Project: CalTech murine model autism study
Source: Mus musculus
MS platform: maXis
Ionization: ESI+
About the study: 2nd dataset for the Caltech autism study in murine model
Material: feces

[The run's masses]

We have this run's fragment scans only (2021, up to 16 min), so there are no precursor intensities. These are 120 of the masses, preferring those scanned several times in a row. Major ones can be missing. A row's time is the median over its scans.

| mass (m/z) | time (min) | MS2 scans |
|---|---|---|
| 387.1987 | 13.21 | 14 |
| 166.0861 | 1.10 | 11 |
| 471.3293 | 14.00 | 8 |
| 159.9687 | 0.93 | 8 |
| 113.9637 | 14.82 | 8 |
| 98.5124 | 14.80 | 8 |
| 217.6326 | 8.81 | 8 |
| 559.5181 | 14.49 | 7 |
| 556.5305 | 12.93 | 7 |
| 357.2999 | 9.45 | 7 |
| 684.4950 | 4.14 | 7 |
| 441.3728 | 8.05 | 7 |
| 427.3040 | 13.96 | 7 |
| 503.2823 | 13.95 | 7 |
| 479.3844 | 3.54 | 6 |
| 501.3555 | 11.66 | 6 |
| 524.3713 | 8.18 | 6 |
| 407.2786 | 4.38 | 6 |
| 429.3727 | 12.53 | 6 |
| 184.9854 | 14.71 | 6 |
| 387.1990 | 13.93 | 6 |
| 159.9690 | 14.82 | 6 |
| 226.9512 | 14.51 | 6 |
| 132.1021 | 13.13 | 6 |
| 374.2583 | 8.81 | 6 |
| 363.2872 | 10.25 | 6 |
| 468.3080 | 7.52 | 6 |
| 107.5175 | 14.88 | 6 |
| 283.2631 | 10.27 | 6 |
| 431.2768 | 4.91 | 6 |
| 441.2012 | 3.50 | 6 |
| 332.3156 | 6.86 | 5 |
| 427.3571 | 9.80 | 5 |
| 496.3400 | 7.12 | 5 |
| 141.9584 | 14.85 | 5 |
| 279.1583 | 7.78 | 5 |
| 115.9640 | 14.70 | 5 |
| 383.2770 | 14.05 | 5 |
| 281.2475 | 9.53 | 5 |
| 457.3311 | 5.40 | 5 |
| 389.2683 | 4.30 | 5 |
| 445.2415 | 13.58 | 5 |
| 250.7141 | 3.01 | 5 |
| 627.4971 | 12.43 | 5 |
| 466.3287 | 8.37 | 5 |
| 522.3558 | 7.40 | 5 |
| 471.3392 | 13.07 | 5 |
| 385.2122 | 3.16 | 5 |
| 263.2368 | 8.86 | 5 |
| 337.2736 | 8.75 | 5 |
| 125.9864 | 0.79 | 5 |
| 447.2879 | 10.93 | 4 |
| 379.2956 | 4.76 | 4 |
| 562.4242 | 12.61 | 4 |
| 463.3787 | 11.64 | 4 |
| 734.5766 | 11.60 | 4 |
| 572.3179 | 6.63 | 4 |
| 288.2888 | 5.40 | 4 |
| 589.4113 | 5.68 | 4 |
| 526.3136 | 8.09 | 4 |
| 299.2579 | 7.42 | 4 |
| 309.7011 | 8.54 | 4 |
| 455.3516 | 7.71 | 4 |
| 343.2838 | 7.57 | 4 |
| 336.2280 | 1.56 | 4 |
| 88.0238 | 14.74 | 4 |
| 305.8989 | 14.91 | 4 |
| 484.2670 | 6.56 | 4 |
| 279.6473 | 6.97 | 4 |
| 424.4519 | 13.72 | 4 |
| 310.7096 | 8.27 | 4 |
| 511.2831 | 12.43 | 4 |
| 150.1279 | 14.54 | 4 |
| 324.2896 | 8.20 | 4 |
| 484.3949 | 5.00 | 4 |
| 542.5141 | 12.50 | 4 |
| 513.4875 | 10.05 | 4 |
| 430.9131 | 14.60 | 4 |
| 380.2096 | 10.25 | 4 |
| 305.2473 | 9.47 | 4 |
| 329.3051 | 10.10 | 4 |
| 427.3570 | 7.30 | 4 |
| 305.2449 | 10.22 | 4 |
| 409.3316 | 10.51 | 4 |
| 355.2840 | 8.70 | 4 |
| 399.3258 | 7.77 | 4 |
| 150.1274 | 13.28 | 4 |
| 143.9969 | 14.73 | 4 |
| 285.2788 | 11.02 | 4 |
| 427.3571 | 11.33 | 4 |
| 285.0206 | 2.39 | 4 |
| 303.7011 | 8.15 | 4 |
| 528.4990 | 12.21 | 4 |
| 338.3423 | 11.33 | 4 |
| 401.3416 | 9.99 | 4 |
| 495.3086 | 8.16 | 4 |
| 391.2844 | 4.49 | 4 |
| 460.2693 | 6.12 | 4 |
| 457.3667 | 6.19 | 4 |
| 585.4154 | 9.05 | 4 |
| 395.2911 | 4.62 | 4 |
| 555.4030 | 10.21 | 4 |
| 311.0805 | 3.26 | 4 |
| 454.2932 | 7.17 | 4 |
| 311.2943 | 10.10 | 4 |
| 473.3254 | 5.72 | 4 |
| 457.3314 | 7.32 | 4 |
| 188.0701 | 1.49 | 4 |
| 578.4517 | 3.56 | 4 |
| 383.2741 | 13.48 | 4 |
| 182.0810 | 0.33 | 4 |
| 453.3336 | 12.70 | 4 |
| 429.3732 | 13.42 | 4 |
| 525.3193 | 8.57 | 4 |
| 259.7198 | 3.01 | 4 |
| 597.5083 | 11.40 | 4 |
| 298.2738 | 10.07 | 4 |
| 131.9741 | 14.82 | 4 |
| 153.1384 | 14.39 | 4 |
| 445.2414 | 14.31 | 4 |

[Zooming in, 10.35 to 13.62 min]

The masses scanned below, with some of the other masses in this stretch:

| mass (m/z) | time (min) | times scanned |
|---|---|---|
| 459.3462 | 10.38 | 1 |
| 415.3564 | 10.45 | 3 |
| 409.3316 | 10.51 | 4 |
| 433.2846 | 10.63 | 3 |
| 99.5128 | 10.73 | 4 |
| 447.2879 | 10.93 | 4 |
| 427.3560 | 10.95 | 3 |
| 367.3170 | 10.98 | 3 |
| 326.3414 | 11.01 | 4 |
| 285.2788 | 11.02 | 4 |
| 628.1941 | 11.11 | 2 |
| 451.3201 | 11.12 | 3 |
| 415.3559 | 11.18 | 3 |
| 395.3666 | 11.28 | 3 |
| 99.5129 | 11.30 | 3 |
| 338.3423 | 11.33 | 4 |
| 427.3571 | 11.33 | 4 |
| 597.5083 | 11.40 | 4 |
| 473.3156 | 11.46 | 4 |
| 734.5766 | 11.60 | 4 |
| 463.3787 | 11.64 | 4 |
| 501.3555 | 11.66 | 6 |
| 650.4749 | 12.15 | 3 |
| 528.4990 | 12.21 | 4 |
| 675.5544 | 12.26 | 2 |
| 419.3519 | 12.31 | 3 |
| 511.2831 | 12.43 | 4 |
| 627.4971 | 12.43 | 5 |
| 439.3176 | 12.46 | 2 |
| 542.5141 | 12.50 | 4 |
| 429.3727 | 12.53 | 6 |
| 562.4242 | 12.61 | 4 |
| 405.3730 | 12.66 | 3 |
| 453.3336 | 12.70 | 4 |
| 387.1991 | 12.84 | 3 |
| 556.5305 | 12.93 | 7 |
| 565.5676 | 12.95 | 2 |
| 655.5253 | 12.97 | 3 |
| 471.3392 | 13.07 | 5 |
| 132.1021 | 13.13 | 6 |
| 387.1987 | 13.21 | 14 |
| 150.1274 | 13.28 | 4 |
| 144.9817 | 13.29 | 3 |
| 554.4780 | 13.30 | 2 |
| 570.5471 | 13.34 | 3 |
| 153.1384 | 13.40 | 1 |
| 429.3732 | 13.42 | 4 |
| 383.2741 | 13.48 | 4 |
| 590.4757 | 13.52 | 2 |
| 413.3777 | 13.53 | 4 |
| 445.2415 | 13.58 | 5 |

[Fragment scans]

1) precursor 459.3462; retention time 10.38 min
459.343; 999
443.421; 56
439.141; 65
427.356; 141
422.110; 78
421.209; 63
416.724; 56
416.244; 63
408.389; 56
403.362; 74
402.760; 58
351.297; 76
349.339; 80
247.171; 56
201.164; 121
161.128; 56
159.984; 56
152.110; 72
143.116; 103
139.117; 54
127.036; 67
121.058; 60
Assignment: Tentative composition C29H47O4+.

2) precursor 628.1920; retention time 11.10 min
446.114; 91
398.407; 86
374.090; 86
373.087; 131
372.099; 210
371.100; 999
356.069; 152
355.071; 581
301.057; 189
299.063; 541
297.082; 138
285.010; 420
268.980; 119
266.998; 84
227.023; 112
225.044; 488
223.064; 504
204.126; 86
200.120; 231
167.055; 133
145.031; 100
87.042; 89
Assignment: Likely siloxane background ion.

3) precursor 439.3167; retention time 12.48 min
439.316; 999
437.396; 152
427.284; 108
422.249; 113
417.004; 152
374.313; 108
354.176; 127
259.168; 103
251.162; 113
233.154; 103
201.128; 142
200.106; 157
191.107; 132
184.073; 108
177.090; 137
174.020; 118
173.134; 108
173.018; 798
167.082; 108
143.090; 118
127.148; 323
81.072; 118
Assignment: Small ions: 127.148 C9H19+. No formula scored well. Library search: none.

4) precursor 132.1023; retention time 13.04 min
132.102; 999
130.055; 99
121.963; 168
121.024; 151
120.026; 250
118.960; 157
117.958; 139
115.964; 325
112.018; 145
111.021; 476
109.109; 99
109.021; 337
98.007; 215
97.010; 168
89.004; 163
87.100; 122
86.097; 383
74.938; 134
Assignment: Composition C6H14NO2+; not identified further. Much of the strong signal is not assigned to this ion.

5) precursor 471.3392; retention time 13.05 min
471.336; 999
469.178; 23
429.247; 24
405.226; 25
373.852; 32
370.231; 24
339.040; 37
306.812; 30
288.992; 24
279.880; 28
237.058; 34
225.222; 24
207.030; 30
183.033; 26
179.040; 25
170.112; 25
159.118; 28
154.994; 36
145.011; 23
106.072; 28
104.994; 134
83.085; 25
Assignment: Small ions: 159.118 C12H15+, 83.085 C6H11+. No formula scored well. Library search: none.

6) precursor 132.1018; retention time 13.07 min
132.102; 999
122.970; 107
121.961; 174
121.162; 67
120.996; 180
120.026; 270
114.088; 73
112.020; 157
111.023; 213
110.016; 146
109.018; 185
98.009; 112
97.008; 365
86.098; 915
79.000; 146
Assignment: Composition C6H14NO2+; not identified further.

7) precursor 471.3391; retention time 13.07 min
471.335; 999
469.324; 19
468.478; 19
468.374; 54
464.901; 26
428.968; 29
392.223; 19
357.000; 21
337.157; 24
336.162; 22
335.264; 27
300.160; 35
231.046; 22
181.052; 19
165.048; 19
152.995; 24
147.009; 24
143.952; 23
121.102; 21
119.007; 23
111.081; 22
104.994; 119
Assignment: Small ions: 121.102 C9H13+, 111.081 C7H11O+. No formula scored well. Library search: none.

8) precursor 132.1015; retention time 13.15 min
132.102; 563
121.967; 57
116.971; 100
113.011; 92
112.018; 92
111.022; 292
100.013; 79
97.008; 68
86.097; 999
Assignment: [M+H]+ of C6H13NO2; a weak lead is Leucine, CC(C)CC(N)C(=O)O or something close to it. This scan alone may not settle the call.
Annotated peaks: 86.097 = C5H12N+ (CH2O2 lost) | 132.102 = C6H14NO2+ precursor

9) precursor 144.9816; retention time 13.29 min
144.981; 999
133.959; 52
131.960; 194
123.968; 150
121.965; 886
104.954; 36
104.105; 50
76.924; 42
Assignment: Likely inorganic or metal-containing ion.

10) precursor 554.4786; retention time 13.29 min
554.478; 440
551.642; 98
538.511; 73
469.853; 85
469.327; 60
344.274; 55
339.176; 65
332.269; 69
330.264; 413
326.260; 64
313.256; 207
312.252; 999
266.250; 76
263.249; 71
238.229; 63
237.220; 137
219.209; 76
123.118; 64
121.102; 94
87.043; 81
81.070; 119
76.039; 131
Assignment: Ion C33H64NO5+, likely [M+H]+ of C33H63NO5; structure open.
Annotated peaks: 76.039 = C2H6NO2+ | 81.070 = C6H9+ | 87.043 = C4H7O2+ | 121.102 = C9H13+ | 123.118 = C9H15+ | 219.209 = C16H27+ | 237.220 = C16H29O+ | 312.252 = C18H34NO3+ | 330.264 = C18H36NO4+ | 554.478 = C33H64NO5+ precursor

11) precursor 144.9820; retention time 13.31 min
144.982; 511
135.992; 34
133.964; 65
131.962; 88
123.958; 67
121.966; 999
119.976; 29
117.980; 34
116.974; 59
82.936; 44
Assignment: Likely inorganic or metal-containing ion.

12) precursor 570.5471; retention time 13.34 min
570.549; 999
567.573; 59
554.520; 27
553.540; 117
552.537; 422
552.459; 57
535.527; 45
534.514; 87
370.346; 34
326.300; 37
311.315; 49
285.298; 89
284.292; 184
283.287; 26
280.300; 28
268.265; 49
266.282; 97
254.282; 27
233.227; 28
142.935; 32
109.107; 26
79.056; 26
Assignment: Likely the lipid Cer 35:0;O3 (C35H71NO4, [M+H]+).

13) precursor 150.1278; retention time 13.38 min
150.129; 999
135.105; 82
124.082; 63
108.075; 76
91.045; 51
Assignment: Composition C10H16N+; not identified further.

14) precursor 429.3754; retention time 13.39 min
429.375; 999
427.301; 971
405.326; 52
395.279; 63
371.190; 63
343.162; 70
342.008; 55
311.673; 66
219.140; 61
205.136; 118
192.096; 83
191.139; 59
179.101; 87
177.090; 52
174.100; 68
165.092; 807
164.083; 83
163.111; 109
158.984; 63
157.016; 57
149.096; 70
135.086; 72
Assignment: Composition C29H49O2+; not identified further. This scan alone may not settle the call.

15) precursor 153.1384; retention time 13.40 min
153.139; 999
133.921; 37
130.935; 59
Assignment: Tentative composition C9H17N2+. This scan alone may not settle the call.

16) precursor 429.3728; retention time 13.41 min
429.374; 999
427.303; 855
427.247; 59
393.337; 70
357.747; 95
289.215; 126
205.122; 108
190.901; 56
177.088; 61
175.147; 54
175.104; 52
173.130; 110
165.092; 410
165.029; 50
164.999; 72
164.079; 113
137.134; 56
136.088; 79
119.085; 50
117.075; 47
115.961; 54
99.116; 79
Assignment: Tentative composition C29H49O2+.

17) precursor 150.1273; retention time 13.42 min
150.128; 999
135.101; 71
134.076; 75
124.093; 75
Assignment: Tentative composition C10H16N+.

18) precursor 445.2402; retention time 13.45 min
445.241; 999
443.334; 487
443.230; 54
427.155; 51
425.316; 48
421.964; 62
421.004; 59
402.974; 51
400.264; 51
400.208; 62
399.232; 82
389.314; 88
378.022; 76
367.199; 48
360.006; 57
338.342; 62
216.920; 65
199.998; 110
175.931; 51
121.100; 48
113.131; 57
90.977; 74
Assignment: Precursor loses CH2O2 to 399.232. Small ions: 113.131 C8H17+. No formula scored well. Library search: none.

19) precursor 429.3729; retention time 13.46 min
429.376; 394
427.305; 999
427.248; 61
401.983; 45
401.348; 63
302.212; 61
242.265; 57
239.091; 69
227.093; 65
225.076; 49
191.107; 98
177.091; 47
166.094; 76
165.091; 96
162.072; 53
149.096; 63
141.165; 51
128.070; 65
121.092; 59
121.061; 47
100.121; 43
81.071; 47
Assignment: Composition C29H49O2+; not identified further. This scan alone may not settle the call.

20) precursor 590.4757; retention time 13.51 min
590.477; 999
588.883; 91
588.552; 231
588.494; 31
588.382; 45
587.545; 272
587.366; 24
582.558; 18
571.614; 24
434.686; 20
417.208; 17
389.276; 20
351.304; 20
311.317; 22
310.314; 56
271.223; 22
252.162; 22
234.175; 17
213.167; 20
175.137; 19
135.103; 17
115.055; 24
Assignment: Composition C34H65NNaO5+; not identified further. This ion alone may not settle the call.

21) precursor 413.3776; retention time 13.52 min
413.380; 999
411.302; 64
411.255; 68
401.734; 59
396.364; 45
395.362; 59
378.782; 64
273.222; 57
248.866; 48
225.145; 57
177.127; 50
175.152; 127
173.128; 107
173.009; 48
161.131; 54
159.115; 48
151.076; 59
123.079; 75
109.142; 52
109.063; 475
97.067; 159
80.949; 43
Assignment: Tentative composition C29H49O+.

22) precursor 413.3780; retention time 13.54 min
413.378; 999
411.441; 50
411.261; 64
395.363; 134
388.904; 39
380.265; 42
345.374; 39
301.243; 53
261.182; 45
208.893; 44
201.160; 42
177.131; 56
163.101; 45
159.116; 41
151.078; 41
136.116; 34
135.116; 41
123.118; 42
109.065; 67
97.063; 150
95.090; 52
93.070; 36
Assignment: Composition C29H49O+; not identified further.

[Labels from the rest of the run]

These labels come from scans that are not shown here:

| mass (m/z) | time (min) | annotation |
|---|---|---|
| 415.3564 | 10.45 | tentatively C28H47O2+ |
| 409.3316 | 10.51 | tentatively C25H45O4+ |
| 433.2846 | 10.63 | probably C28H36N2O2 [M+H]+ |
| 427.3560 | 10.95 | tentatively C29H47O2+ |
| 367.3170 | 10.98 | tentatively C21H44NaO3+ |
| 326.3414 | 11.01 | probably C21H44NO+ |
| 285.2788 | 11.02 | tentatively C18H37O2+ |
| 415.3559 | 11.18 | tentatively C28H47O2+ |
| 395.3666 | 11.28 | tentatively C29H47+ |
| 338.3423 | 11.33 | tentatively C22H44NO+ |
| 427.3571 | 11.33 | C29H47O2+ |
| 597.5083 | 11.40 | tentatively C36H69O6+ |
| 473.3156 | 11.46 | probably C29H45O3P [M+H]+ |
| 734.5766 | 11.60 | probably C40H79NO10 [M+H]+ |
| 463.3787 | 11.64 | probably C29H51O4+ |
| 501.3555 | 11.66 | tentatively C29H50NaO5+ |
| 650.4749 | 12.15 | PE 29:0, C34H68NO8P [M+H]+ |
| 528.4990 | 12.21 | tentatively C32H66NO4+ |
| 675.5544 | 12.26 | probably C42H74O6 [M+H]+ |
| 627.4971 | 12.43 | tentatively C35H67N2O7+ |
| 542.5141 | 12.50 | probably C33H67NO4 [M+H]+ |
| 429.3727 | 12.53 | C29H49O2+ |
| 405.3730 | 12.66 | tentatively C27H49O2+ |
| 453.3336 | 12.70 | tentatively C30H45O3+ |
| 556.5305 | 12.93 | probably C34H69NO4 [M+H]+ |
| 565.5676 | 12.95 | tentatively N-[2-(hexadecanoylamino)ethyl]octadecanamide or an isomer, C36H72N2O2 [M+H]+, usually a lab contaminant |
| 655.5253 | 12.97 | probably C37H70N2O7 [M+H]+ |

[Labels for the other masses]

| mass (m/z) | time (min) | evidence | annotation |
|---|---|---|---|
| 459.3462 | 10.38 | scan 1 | tentatively C29H47O4+ |
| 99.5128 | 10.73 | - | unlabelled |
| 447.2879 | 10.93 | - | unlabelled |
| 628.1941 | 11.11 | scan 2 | probably a siloxane background ion |
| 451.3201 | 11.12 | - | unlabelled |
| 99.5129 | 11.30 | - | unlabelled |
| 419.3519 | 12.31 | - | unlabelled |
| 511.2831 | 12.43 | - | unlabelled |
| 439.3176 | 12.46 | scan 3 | unlabelled |
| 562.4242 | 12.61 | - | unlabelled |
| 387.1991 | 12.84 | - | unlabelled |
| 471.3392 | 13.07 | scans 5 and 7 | unlabelled |
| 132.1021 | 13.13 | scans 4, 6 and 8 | tentatively Leucine or an isomer, C6H13NO2 [M+H]+ |
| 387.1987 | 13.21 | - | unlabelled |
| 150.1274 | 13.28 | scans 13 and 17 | probably C10H16N+ |
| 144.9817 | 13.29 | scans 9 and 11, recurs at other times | probably an inorganic or metal-containing ion (perhaps background, or a peak's tail) |
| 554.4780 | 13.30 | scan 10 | probably C33H63NO5 [M+H]+ |
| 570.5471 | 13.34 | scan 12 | likely Cer 35:0;O3, C35H71NO4 [M+H]+ |
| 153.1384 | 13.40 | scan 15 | tentatively C9H17N2+ |
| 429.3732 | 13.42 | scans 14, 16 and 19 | probably C29H49O2+ |
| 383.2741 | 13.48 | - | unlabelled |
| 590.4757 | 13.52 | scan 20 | probably C34H65NNaO5+ |
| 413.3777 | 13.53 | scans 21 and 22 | tentatively C29H49O+ |
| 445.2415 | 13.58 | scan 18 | unlabelled |